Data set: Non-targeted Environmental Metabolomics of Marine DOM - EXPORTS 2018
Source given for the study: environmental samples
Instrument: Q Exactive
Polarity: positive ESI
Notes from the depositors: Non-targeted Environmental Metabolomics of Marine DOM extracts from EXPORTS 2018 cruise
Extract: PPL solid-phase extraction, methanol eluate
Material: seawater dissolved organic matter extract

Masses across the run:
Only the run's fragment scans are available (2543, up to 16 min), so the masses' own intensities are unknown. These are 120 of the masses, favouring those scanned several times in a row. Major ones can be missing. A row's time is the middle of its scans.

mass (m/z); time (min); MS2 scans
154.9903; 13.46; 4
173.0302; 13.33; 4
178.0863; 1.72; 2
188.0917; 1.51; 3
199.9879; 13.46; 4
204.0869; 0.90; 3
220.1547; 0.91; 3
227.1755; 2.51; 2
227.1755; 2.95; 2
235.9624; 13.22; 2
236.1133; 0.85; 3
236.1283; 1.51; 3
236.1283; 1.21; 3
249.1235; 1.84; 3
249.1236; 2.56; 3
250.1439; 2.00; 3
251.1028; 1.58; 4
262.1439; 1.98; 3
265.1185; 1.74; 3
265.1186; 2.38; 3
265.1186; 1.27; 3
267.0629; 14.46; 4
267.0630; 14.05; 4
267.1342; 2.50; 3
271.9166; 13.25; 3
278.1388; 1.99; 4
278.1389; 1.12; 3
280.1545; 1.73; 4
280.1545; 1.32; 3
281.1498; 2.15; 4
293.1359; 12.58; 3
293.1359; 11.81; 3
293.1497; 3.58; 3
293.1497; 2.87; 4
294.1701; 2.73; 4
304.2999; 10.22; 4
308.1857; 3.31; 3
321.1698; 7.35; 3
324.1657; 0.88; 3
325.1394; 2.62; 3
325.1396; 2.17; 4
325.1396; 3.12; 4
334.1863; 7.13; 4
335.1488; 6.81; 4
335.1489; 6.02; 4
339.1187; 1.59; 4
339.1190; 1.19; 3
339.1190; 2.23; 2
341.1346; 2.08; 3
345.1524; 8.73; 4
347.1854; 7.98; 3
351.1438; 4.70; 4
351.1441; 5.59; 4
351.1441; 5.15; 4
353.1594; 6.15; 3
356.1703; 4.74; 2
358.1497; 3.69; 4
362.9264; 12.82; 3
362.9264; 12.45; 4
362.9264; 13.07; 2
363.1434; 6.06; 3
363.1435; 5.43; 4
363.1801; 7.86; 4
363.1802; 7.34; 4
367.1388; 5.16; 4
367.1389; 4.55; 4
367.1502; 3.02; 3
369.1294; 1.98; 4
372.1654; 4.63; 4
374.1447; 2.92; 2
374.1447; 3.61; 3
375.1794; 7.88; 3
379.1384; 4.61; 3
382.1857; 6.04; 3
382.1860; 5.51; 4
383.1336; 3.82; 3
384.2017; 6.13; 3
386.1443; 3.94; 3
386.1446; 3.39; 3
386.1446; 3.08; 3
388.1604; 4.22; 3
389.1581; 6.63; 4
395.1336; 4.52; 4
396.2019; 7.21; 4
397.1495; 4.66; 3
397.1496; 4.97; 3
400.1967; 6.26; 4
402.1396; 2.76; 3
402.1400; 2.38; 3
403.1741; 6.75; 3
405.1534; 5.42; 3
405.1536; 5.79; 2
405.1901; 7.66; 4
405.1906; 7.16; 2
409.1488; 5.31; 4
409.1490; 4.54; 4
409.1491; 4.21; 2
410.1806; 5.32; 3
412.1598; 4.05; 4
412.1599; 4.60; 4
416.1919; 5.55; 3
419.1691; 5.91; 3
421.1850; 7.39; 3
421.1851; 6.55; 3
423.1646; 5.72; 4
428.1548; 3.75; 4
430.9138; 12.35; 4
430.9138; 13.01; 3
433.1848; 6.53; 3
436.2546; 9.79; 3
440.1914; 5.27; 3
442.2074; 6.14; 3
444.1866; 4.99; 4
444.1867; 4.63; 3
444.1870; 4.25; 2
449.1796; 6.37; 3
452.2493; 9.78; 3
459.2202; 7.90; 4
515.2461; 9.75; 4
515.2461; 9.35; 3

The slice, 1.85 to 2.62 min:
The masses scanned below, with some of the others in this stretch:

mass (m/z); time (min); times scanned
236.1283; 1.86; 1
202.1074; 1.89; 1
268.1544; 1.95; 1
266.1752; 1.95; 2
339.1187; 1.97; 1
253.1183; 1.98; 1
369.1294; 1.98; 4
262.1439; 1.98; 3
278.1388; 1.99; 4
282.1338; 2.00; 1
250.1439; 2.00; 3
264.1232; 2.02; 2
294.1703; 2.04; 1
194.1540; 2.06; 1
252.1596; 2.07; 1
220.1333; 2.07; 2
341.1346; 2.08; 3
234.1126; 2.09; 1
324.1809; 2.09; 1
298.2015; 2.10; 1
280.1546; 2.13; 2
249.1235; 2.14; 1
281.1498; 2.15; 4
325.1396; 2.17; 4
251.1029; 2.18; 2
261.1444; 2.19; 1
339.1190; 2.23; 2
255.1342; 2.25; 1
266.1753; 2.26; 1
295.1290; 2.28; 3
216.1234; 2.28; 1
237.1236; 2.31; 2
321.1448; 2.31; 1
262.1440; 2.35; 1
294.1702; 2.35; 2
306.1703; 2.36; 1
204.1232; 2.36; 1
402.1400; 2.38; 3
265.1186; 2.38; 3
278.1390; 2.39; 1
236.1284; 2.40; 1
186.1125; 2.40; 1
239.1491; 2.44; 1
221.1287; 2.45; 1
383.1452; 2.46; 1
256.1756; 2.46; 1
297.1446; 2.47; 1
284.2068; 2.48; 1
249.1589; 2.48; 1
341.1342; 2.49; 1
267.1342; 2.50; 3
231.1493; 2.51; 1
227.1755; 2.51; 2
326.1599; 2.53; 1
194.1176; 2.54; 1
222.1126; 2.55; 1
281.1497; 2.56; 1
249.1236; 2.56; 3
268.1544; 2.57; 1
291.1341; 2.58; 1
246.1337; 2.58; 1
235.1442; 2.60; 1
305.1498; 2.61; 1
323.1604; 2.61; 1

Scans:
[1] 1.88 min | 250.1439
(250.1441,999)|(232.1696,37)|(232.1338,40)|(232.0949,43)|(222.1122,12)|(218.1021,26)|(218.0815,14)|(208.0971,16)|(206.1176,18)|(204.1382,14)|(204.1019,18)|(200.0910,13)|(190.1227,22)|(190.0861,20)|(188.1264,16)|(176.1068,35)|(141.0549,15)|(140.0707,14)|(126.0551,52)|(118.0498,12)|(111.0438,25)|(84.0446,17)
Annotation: The ion is C14H20NO3+. Estimated probability 0.98.
Annotated peaks: 84.0446 C4H6NO+ | 111.0438 C6H7O2+ | 118.0498 C4H8NO3+ | 126.0551 C6H8NO2+ | 140.0707 C7H10NO2+ | 141.0549 C7H9O3+ | 176.1068 C11H14NO+ (C3H6O2 lost) | 190.0861 C11H12NO2+ (C3H8O lost) | 190.1227 C12H16NO+ (C2H4O2 lost) | 204.1019 C12H14NO2+ (C2H6O lost) | 204.1382 C13H18NO+ (CH2O2 lost) | 206.1176 C12H16NO2+ (C2H4O lost) | 208.0971 C11H14NO3+ (C3H6 lost) | 222.1122 C12H16NO3+ (C2H4 lost) | 232.1338 C14H18NO2+ (H2O lost) | 250.1441 C14H20NO3+ precursor

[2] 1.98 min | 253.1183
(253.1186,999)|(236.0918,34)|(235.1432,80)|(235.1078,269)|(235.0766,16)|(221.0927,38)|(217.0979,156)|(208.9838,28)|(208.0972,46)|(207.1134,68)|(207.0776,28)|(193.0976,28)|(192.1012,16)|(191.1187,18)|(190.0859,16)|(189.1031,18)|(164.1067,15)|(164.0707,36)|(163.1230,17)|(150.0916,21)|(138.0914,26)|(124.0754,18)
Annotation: C12H17N2O4+; most likely C12H16N2O4 as [M+H]+. No structure assigned. Estimated probability 0.83.
Annotated peaks: 124.0754 C7H10NO+ | 138.0914 C8H12NO+ | 150.0916 C9H12NO+ | 163.1230 C10H15N2+ (C2H2O4 lost) | 164.0707 C9H10NO2+ (C3H7NO2 lost) | 164.1067 C10H14NO+ (C2H3NO3 lost) | 189.1031 C11H13N2O+ (CH2O2 + H2O lost) | 190.0859 C11H12NO2+ (CH5NO2 lost) | 191.1187 C11H15N2O+ (CH2O3 lost) | 192.1012 C11H14NO2+ (CH3NO2 lost) | 193.0976 C10H13N2O2+ (C2H4O2 lost) | 207.1134 C11H15N2O2+ (CH2O2 lost) | 208.0972 C11H14NO3+ (CH3NO lost) | 217.0979 C12H13N2O2+ (2 H2O lost) | 221.0927 C11H13N2O3+ (CH4O lost) | 235.1078 C12H15N2O3+ (H2O lost) | 236.0918 C12H14NO4+ (NH3 lost) | 253.1186 C12H17N2O4+ precursor

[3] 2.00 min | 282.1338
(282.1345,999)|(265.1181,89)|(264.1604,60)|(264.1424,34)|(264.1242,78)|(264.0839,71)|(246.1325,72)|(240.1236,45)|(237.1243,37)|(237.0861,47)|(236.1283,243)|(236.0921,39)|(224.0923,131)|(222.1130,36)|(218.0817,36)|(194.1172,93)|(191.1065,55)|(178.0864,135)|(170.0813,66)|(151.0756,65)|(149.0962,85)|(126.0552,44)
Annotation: C14H20NO5+; most likely C14H19NO5 as [M+H]+. No structure assigned. Estimated probability 0.93.
Annotated peaks: 126.0552 C6H8NO2+ | 149.0962 C10H13O+ | 151.0756 C9H11O2+ | 170.0813 C8H12NO3+ | 178.0864 C10H12NO2+ | 191.1065 C12H15O2+ (C2H5NO3 lost) | 194.1172 C11H16NO2+ (C3H4O3 lost) | 218.0817 C12H12NO3+ | 222.1130 C12H16NO3+ (C2H4O2 lost) | 224.0923 C11H14NO4+ (C3H6O lost) | 236.0921 C12H14NO4+ (C2H6O lost) | 236.1283 C13H18NO3+ (CH2O2 lost) | 240.1236 C12H18NO4+ (C2H2O lost) | 264.1242 C14H18NO4+ (H2O lost) | 282.1345 C14H20NO5+ precursor

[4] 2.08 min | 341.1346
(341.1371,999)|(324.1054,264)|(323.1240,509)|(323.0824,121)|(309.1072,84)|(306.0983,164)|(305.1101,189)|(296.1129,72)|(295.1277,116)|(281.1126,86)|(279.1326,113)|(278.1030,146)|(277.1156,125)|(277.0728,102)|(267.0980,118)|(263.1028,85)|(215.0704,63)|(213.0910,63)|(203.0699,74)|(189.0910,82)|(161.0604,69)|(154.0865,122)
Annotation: Neutral losses: H2O to 323.1240, H2O + NH3 to 306.0983, CH3NO to 296.1129, C2H4O2 to 281.1126. By mass alone: 154.0865 C8H12NO2+.

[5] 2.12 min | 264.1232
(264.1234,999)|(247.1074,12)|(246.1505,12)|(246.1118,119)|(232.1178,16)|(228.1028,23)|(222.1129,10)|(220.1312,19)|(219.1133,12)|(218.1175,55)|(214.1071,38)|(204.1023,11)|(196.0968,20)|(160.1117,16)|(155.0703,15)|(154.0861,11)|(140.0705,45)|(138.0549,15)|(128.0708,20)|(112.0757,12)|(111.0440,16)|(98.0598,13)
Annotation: The ion is C14H18NO4+. Estimated probability 1.00.
Annotated peaks: 98.0598 C5H8NO+ | 111.0440 C6H7O2+ | 112.0757 C6H10NO+ | 128.0708 C6H10NO2+ | 138.0549 C7H8NO2+ | 140.0705 C7H10NO2+ | 154.0861 C8H12NO2+ | 155.0703 C8H11O3+ | 160.1117 C11H14N+ | 196.0968 C10H14NO3+ (C4H4O lost) | 204.1023 C12H14NO2+ (C2H4O2 lost) | 214.1071 C10H16NO4+ (C4H2 lost) | 218.1175 C13H16NO2+ (CH2O2 lost) | 222.1129 C12H16NO3+ (C2H2O lost) | 228.1028 C14H14NO2+ (2 H2O lost) | 246.1118 C14H16NO3+ (H2O lost) | 264.1234 C14H18NO4+ precursor

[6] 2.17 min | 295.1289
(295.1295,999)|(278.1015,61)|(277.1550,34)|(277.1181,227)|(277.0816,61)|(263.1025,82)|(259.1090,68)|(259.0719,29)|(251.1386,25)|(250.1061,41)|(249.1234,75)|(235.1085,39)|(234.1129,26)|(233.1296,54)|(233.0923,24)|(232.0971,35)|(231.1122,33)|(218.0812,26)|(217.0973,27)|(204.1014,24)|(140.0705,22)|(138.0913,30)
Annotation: The ion is C14H19N2O5+. Estimated probability 1.00.
Annotated peaks: 138.0913 C8H12NO+ | 140.0705 C7H10NO2+ | 204.1014 C12H14NO2+ (C2H5NO3 lost) | 217.0973 C12H13N2O2+ (C2H6O3 lost) | 218.0812 C12H12NO3+ (C2H7NO2 lost) | 231.1122 C13H15N2O2+ (CH2O2 + H2O lost) | 232.0971 C13H14NO3+ (CH5NO2 lost) | 233.0923 C12H13N2O3+ (C2H6O2 lost) | 234.1129 C13H16NO3+ (CH3NO2 lost) | 235.1085 C12H15N2O3+ (C2H4O2 lost) | 249.1234 C13H17N2O3+ (CH2O2 lost) | 251.1386 C13H19N2O3+ (CO2 lost) | 263.1025 C13H15N2O4+ (CH4O lost) | 277.1181 C14H17N2O4+ (H2O lost) | 278.1015 C14H16NO5+ (NH3 lost) | 295.1295 C14H19N2O5+ precursor

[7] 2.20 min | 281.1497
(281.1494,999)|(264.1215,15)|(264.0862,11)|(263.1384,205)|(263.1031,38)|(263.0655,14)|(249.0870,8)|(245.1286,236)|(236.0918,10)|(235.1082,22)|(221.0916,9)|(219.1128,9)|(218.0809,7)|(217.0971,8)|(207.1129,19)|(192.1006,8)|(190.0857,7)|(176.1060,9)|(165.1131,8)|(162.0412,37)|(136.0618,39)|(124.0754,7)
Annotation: The ion is C14H21N2O4+. Estimated probability 0.99.
Annotated peaks: 207.1129 C11H15N2O2+ (C3H6O2 lost) | 235.1082 C12H15N2O3+ (C2H6O lost) | 236.0918 C12H14NO4+ (C2H7N lost) | 245.1286 C14H17N2O2+ (2 H2O lost) | 263.1384 C14H19N2O3+ (H2O lost) | 281.1494 C14H21N2O4+ precursor
Chance of each structure for C14H20N2O4 [M+H]+: NCCCC(NC(Cc1ccccc1)C(=O)O)C(=O)O, p=16% | 2,5-bis(propylamino)terephthalic acid, CCCNc1cc(C(=O)O)c(NCCC)cc1C(=O)O, p=9% | none of these, p=75%

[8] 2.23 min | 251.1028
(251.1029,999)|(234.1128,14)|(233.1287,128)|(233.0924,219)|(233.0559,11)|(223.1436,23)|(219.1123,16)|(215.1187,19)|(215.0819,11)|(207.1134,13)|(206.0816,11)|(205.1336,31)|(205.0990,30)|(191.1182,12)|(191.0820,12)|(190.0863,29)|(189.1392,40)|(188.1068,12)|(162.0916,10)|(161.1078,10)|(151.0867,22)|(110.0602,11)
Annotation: The ion is C12H15N2O4+. Estimated probability 0.97.
Annotated peaks: 110.0602 C6H8NO+ | 151.0867 C8H11N2O+ | 161.1078 C10H13N2+ (C2H2O4 lost) | 162.0916 C10H12NO+ (C2H3NO3 lost) | 190.0863 C11H12NO2+ (CH3NO2 lost) | 191.0820 C10H11N2O2+ (C2H4O2 lost) | 206.0816 C11H12NO3+ (CH3NO lost) | 207.1134 C11H15N2O2+ (CO2 lost) | 215.0819 C12H11N2O2+ (2 H2O lost) | 233.0924 C12H13N2O3+ (H2O lost) | 251.1029 C12H15N2O4+ precursor

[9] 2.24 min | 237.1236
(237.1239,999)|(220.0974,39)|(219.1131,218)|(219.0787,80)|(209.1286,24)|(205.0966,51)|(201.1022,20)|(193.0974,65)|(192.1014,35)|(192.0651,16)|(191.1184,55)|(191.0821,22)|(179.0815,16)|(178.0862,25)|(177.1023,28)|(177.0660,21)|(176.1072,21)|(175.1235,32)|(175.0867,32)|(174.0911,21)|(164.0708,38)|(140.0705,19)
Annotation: The ion is C12H17N2O3+. Estimated probability 0.99.
Annotated peaks: 140.0705 C7H10NO2+ (C5H7NO lost) | 164.0708 C9H10NO2+ (C3H7NO lost) | 174.0911 C11H12NO+ (CH5NO2 lost) | 175.0867 C10H11N2O+ (C2H6O2 lost) | 175.1235 C11H15N2+ (CH2O3 lost) | 176.1072 C11H14NO+ (CH3NO2 lost) | 177.0660 C9H9N2O2+ (C3H8O lost) | 177.1023 C10H13N2O+ (C2H4O2 lost) | 178.0862 C10H12NO2+ (C2H5NO lost) | 179.0815 C9H11N2O2+ (C3H6O lost) | 191.0821 C10H11N2O2+ (C2H6O lost) | 191.1184 C11H15N2O+ (CH2O2 lost) | 192.0651 C10H10NO3+ (C2H7N lost) | 192.1014 C11H14NO2+ (CH3NO lost) | 193.0974 C10H13N2O2+ (C2H4O lost) | 201.1022 C12H13N2O+ (2 H2O lost) | 205.0966 C11H13N2O2+ (CH4O lost) | 209.1286 C11H17N2O2+ (CO lost) | 219.1131 C12H15N2O2+ (H2O lost) | 220.0974 C12H14NO3+ (NH3 lost) | 237.1239 C12H17N2O3+ precursor

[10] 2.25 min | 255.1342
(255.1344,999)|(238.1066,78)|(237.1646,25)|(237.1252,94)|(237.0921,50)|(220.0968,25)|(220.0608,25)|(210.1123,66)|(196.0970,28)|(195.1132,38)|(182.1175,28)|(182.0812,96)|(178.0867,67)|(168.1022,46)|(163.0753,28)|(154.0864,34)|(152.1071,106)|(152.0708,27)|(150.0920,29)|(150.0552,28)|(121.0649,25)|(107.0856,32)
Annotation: Tentative composition C12H19N2O4+. Estimated probability 0.89.
Annotated peaks: 107.0856 C8H11+ | 121.0649 C8H9O+ | 150.0552 C8H8NO2+ | 150.0920 C9H12NO+ | 152.0708 C8H10NO2+ | 152.1071 C9H14NO+ | 154.0864 C8H12NO2+ | 163.0753 C10H11O2+ (C2H8N2O2 lost) | 168.1022 C9H14NO2+ (C3H5NO2 lost) | 178.0867 C10H12NO2+ (C2H7NO2 lost) | 182.0812 C9H12NO3+ (C3H7NO lost) | 182.1175 C10H16NO2+ (C2H3NO2 lost) | 195.1132 C10H15N2O2+ (C2H4O2 lost) | 196.0970 C10H14NO3+ (C2H5NO lost) | 210.1123 C11H16NO3+ (CH3NO lost) | 220.0968 C12H14NO3+ (H2O + NH3 lost) | 238.1066 C12H16NO4+ (NH3 lost) | 255.1344 C12H19N2O4+ precursor

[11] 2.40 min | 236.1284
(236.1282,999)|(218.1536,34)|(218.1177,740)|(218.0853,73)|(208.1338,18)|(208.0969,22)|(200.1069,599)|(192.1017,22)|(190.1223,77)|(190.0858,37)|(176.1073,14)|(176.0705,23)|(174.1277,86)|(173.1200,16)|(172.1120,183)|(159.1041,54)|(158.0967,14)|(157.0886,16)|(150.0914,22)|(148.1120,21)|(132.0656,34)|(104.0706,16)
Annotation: C13H18NO3+; most likely C13H17NO3 as [M+H]+. No structure assigned. Estimated probability 0.92.
Annotated peaks: 132.0656 C5H10NO3+ | 172.1120 C12H14N+ (CH2O2 + H2O lost) | 174.1277 C12H16N+ (CH2O3 lost) | 190.0858 C11H12NO2+ (C2H6O lost) | 190.1223 C12H16NO+ (CH2O2 lost) | 200.1069 C13H14NO+ (2 H2O lost) | 218.1177 C13H16NO2+ (H2O lost) | 236.1282 C13H18NO3+ precursor
Chance of each structure for C13H17NO3 [M+H]+: Virosine B, O=C1C=C2CC3C(O)CC2(O1)C1CCCCN31, p=8% | O=C1C=C2CC(O)C3CC2(O1)C1CCCCN31, p=4% | none of these, p=88%

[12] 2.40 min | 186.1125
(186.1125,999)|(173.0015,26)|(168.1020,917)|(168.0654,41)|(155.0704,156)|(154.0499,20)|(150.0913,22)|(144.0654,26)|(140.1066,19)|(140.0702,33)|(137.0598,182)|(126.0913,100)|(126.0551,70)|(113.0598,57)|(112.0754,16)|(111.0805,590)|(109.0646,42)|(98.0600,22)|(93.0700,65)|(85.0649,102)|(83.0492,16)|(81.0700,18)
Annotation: The ion is C9H16NO3+. Estimated probability 1.00.
Annotated peaks: 85.0649 C5H9O+ | 93.0700 C7H9+ (C2H7NO3 lost) | 109.0646 C7H9O+ (C2H7NO2 lost) | 111.0805 C7H11O+ (C2H5NO2 lost) | 113.0598 C6H9O2+ (C3H7NO lost) | 126.0551 C6H8NO2+ (C3H8O lost) | 126.0913 C7H12NO+ (C2H4O2 lost) | 137.0598 C8H9O2+ | 155.0704 C8H11O3+ (CH5N lost) | 168.1020 C9H14NO2+ (H2O lost) | 186.1125 C9H16NO3+ precursor

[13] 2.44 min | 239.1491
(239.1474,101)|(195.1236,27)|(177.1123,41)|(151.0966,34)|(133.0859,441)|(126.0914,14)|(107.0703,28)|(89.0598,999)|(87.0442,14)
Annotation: The ion is C10H23O6+. Estimated probability 1.00. Likely class: Organooxygen compounds.
Annotated peaks: 89.0598 C4H9O2+ | 133.0859 C6H13O3+ | 177.1123 C8H17O4+ (C2H6O2 lost) | 239.1474 C10H23O6+ precursor

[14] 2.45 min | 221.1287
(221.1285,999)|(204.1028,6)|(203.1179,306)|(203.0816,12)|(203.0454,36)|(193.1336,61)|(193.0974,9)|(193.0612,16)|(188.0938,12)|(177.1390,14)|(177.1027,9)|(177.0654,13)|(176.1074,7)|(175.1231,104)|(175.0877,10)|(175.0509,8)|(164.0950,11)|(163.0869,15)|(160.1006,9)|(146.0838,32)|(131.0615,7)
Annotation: The ion is C12H17N2O2+. Estimated probability 1.00.
Annotated peaks: 146.0838 C9H10N2+• | 163.0869 C9H11N2O+ (C3H6O lost) | 175.1231 C11H15N2+ (CH2O2 lost) | 177.0654 C9H9N2O2+ (C3H8 lost) | 177.1390 C11H17N2+ (CO2 lost) | 193.1336 C11H17N2O+ (CO lost) | 203.1179 C12H15N2O+ (H2O lost) | 221.1285 C12H17N2O2+ precursor

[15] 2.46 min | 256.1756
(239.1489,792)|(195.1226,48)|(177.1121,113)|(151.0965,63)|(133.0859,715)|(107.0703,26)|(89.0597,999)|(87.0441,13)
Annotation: pentaethylene glycol, OCCOCCOCCOCCOCCO; C10H22O6, [M+NH4]+. No standard was run. Estimated probability 0.91. Likely class: Organooxygen compounds.
Annotated peaks: 89.0597 C4H9O2+ (piece *CCOCCO) | 133.0859 C6H13O3+ (piece *CCOCCOCCO) | 151.0965 C6H15O4+ (piece *OCCOCCOCCO) | 177.1121 C8H17O4+ (piece *CCOCCOCCOCCO) | 195.1226 C8H19O5+ (piece *OCCOCCOCCOCCO) | 239.1489 C10H23O6+ (NH3 lost)
Chance of each structure for C10H22O6 [M+NH4]+: pentaethylene glycol, OCCOCCOCCOCCOCCO, p=91% | none of these, p=9%

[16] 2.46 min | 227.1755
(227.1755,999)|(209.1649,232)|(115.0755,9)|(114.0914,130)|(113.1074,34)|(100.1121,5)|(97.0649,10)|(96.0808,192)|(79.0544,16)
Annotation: The ion is C12H23N2O2+. Estimated probability 0.99.
Annotated peaks: 79.0544 C6H7+ | 96.0808 C6H10N+ | 97.0649 C6H9O+ | 113.1074 C6H13N2+ | 114.0914 C6H12NO+ | 209.1649 C12H21N2O+ (H2O lost) | 227.1755 C12H23N2O2+ precursor

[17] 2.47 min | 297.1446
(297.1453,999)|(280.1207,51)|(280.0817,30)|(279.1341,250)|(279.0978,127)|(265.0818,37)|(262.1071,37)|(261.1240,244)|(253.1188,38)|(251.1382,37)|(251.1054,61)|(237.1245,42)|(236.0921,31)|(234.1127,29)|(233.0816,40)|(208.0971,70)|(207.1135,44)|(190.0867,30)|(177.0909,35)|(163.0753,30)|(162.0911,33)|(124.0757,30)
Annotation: The ion is C14H21N2O5+. Estimated probability 0.97.
Annotated peaks: 124.0757 C7H10NO+ | 162.0911 C10H12NO+ | 163.0753 C10H11O2+ | 177.0909 C11H13O2+ | 190.0867 C11H12NO2+ | 207.1135 C11H15N2O2+ (C3H6O3 lost) | 208.0971 C11H14NO3+ (C3H7NO2 lost) | 233.0816 C13H13O4+ | 234.1127 C13H16NO3+ (CH5NO2 lost) | 236.0921 C12H14NO4+ (C2H7NO lost) | 251.1382 C13H19N2O3+ (CH2O2 lost) | 253.1188 C12H17N2O4+ (C2H4O lost) | 261.1240 C14H17N2O3+ (2 H2O lost) | 262.1071 C14H16NO4+ (H2O + NH3 lost) | 279.1341 C14H19N2O4+ (H2O lost) | 297.1453 C14H21N2O5+ precursor

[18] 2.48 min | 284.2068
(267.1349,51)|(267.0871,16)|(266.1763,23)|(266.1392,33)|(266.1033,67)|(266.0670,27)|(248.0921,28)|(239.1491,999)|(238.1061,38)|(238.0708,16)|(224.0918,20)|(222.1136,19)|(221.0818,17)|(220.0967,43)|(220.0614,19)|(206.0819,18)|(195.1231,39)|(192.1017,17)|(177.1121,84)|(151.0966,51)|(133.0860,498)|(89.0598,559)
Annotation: C12H30NO6+; most likely C12H26O6 as [M+NH4]+. No structure assigned. Estimated probability 0.92.
Annotated peaks: 89.0598 C4H9O2+ | 133.0860 C6H13O3+ | 151.0966 C6H15O4+ | 239.1491 C10H23O6+ (C2H7N lost)
Chance of each structure for C12H26O6 [M+NH4]+: 3,6,9,12,15-Pentaoxaheptadecan-1-ol, CCOCCOCCOCCOCCOCCO, p=41% | none of these, p=59%

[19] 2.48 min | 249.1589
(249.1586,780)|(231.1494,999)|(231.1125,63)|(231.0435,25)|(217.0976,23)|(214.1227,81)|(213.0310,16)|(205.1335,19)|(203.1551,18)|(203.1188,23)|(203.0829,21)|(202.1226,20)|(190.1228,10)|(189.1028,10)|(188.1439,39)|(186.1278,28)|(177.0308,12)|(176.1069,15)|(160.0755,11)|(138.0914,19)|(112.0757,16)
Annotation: Neutral losses: H2O to 231.1494. Ranked ion formulas (unconfirmed): C14H21N2O2+, score 0.82. Top candidate: [M+H]+ of C14H20N2O2. If C14H21N2O2+: fragment formulas: 231.1494 C14H19N2O+, 214.1227 C14H16NO+.

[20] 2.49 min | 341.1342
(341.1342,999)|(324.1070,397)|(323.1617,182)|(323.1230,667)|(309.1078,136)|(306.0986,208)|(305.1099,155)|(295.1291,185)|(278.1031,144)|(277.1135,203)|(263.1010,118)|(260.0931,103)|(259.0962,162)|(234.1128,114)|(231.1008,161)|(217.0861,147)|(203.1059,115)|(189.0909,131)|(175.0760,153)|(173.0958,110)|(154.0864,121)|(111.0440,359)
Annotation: The ion is C15H21N2O7+. Estimated probability 0.95.
Annotated peaks: 111.0440 C6H7O2+ | 154.0864 C8H12NO2+ | 173.0958 C12H13O+ | 175.0760 C11H11O2+ | 189.0909 C12H13O2+ | 203.1059 C13H15O2+ | 217.0861 C13H13O3+ | 231.1008 C14H15O3+ | 234.1128 C13H16NO3+ | 278.1031 C14H16NO5+ (CH5NO2 lost) | 295.1291 C14H19N2O5+ (CH2O2 lost) | 306.0986 C15H16NO6+ (H2O + NH3 lost) | 309.1078 C14H17N2O6+ (CH4O lost) | 323.1230 C15H19N2O6+ (H2O lost) | 324.1070 C15H18NO7+ (NH3 lost) | 341.1342 C15H21N2O7+ precursor

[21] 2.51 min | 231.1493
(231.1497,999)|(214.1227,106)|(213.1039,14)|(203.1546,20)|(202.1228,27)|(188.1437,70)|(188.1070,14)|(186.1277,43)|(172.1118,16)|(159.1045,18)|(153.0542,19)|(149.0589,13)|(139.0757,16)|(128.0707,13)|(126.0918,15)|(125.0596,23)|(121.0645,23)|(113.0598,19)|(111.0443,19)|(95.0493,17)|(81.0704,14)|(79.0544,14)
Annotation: The ion is C14H19N2O+. Estimated probability 0.96.
Annotated peaks: 79.0544 C6H7+ | 81.0704 C6H9+ | 95.0493 C6H7O+ | 121.0645 C8H9O+ | 126.0918 C7H12NO+ | 159.1045 C11H13N+• | 172.1118 C12H14N+ (C2H5NO lost) | 186.1277 C13H16N+ (CH3NO lost) | 188.1070 C12H14NO+ (C2H5N lost) | 188.1437 C13H18N+ (HNCO lost) | 202.1228 C13H16NO+ (CH3N lost) | 203.1546 C13H19N2+ (CO lost) | 214.1227 C14H16NO+ (NH3 lost) | 231.1497 C14H19N2O+ precursor

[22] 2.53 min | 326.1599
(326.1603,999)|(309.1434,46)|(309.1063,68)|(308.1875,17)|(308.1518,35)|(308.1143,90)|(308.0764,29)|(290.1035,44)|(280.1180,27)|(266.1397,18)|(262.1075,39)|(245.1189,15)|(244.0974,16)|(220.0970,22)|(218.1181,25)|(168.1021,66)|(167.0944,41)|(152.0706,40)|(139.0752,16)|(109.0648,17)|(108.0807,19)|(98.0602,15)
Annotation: Tentative composition C16H24NO6+. This spectrum alone may not be enough to confirm it. Estimated probability 0.71.
Annotated peaks: 98.0602 C5H8NO+ | 108.0807 C7H10N+ | 109.0648 C7H9O+ | 139.0752 C8H11O2+ | 152.0706 C8H10NO2+ | 167.0944 C9H13NO2+• | 168.1021 C9H14NO2+ | 218.1181 C13H16NO2+ | 220.0970 C12H14NO3+ | 244.0974 C14H14NO3+ | 262.1075 C14H16NO4+ | 266.1397 C14H20NO4+ (C2H4O2 lost) | 280.1180 C14H18NO5+ (C2H6O lost) | 326.1603 C16H24NO6+ precursor

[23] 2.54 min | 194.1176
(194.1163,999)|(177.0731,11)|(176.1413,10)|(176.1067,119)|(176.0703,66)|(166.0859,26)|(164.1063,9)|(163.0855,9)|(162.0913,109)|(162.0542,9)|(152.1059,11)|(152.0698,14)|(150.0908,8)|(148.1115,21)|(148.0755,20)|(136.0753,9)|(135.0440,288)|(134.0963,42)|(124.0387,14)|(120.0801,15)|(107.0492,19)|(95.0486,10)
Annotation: C11H16NO2+; most likely C11H15NO2 as [M+H]+. No structure assigned. Estimated probability 0.81.
Annotated peaks: 107.0492 C7H7O+ (C4H9NO lost) | 120.0801 C8H10N+ (C3H6O2 lost) | 124.0387 C6H6NO2+ (C5H10 lost) | 134.0963 C9H12N+ (C2H4O2 lost) | 135.0440 C8H7O2+ (C3H9N lost) | 148.0755 C9H10NO+ (C2H6O lost) | 148.1115 C10H14N+ (CH2O2 lost) | 152.0698 C8H10NO2+ (C3H6 lost) | 162.0913 C10H12NO+ (CH4O lost) | 166.0859 C9H12NO2+ (C2H4 lost) | 176.1067 C11H14NO+ (H2O lost) | 194.1163 C11H16NO2+ precursor
Chance of each structure for C11H15NO2 [M+H]+: 2-phenyl-2-(propylamino)acetic acid, CCCNC(C(=O)O)c1ccccc1, p=13% | 2-phenyl-2-(trimethylazaniumyl)acetate, C[N+](C)(C)C(C(=O)[O-])c1ccccc1, p=7% | none of these, p=80%

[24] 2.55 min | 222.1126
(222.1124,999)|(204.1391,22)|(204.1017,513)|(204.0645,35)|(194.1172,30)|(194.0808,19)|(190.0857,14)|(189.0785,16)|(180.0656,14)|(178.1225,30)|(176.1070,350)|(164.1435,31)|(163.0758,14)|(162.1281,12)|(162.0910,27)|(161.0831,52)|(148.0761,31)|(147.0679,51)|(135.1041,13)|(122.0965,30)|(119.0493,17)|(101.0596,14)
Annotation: The ion is C12H16NO3+. Estimated probability 1.00.
Annotated peaks: 122.0965 C8H12N+ | 148.0761 C9H10NO+ (C3H6O2 lost) | 161.0831 C10H11NO+• | 162.0910 C10H12NO+ (C2H4O2 lost) | 176.1070 C11H14NO+ (CH2O2 lost) | 178.1225 C11H16NO+ (CO2 lost) | 194.1172 C11H16NO2+ (CO lost) | 204.1017 C12H14NO2+ (H2O lost) | 222.1124 C12H16NO3+ precursor

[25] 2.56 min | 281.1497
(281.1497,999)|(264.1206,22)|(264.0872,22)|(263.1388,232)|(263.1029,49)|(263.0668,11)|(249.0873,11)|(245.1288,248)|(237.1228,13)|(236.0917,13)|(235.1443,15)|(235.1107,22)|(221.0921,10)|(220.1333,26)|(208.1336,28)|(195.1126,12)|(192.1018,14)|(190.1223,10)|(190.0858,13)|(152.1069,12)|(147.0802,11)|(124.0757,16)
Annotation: The ion is C14H21N2O4+. Estimated probability 0.99.
Annotated peaks: 124.0757 C7H10NO+ | 147.0802 C10H11O+ | 152.1069 C9H14NO+ | 190.0858 C11H12NO2+ (C3H9NO2 lost) | 190.1223 C12H16NO+ (C2H5NO3 lost) | 192.1018 C11H14NO2+ (C3H7NO2 lost) | 195.1126 C10H15N2O2+ (C4H6O2 lost) | 208.1336 C12H18NO2+ (C2H3NO2 lost) | 220.1333 C13H18NO2+ (CH3NO2 lost) | 221.0921 C11H13N2O3+ (C3H8O lost) | 235.1443 C13H19N2O2+ (CH2O2 lost) | 236.0917 C12H14NO4+ (C2H7N lost) | 237.1228 C12H17N2O3+ (C2H4O lost) | 245.1288 C14H17N2O2+ (2 H2O lost) | 263.1388 C14H19N2O3+ (H2O lost) | 281.1497 C14H21N2O4+ precursor

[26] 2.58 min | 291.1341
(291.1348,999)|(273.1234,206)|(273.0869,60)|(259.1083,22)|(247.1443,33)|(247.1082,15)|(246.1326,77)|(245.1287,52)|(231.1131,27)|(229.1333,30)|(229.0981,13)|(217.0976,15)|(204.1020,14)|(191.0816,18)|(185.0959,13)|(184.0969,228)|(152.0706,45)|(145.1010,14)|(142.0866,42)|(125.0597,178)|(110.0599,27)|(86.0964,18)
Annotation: The ion is C15H19N2O4+. Estimated probability 0.98.
Annotated peaks: 86.0964 C5H12N+ | 110.0599 C6H8NO+ | 125.0597 C7H9O2+ | 142.0866 C7H12NO2+ | 145.1010 C11H13+ | 152.0706 C8H10NO2+ | 184.0969 C9H14NO3+ | 185.0959 C13H13O+ | 191.0816 C10H11N2O2+ | 204.1020 C12H14NO2+ (C3H5NO2 lost) | 217.0976 C12H13N2O2+ (C3H6O2 lost) | 229.0981 C13H13N2O2+ (C2H6O2 lost) | 229.1333 C14H17N2O+ (CH2O3 lost) | 231.1131 C13H15N2O2+ (C2H4O2 lost) | 245.1287 C14H17N2O2+ (CH2O2 lost) | 247.1082 C13H15N2O3+ (C2H4O lost) | 247.1443 C14H19N2O2+ (CO2 lost) | 259.1083 C14H15N2O3+ (CH4O lost) | 273.1234 C15H17N2O3+ (H2O lost) | 291.1348 C15H19N2O4+ precursor

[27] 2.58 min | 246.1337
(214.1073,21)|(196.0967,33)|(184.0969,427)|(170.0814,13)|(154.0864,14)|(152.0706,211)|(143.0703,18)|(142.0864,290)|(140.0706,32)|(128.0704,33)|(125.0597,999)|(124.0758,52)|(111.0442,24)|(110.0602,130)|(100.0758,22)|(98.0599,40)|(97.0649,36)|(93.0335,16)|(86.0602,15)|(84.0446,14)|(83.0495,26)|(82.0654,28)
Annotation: The ion is C11H20NO5+. Estimated probability 0.99.
Annotated peaks: 98.0599 C5H8NO+ | 110.0602 C6H8NO+ | 124.0758 C7H10NO+ | 125.0597 C7H9O2+ | 142.0864 C7H12NO2+ | 152.0706 C8H10NO2+ | 184.0969 C9H14NO3+ (C2H6O2 lost)

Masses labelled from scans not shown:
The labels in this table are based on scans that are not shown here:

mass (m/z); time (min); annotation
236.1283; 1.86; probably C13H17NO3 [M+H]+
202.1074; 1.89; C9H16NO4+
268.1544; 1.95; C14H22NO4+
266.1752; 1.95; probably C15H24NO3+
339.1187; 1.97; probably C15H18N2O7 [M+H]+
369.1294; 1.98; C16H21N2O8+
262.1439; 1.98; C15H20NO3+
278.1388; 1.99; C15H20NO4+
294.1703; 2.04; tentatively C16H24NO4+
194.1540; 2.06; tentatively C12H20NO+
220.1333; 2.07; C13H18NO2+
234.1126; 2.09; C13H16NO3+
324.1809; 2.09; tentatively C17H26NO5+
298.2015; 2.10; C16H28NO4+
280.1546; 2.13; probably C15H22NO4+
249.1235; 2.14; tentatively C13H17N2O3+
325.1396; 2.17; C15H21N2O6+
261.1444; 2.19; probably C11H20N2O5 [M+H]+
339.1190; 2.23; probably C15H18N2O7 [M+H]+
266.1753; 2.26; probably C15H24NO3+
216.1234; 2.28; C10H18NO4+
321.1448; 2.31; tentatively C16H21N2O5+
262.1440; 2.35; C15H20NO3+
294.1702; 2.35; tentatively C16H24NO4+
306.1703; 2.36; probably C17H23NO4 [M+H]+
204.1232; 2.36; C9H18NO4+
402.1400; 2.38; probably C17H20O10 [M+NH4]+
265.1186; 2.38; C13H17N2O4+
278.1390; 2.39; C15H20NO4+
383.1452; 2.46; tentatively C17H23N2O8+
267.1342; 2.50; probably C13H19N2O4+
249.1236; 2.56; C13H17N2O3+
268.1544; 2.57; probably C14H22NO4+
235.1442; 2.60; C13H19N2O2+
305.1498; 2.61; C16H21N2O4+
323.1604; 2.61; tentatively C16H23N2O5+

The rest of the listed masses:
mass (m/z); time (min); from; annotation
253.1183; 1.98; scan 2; probably C12H16N2O4 [M+H]+
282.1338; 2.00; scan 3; probably C14H19NO5 [M+H]+
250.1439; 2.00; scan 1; C14H20NO3+
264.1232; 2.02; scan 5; C14H18NO4+
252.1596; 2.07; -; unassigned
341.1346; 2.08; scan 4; unassigned
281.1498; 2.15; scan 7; C14H21N2O4+
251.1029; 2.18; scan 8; C12H15N2O4+
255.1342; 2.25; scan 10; tentatively C12H19N2O4+
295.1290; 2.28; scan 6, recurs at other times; C14H19N2O5+ (perhaps background, or a peak's tail)
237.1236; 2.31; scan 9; C12H17N2O3+
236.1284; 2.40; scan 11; probably C13H17NO3 [M+H]+
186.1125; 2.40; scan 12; C9H16NO3+
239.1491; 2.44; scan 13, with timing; probably [M+H]+ of the molecule that gives 256.1756 (pentaethylene glycol), usually a lab contaminant
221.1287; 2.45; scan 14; C12H17N2O2+
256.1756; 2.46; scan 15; pentaethylene glycol, C10H22O6 [M+NH4]+, usually a lab contaminant
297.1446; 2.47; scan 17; C14H21N2O5+
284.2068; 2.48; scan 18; probably C12H26O6 [M+NH4]+
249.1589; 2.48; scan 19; unassigned
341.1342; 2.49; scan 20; C15H21N2O7+
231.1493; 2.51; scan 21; C14H19N2O+
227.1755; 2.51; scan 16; C12H23N2O2+
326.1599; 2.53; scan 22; tentatively C16H24NO6+
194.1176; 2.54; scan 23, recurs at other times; probably C11H15NO2 [M+H]+ (perhaps background, or a peak's tail)
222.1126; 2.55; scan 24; C12H16NO3+
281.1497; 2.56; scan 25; C14H21N2O4+
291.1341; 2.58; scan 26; C15H19N2O4+
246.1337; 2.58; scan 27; C11H20NO5+

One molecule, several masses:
- At 2.46 min, 2 masses probably come from one molecule, pentaethylene glycol (C10H22O6), usually a lab contaminant: 256.1756 [M+NH4]+ and 239.1491 [M+H]+.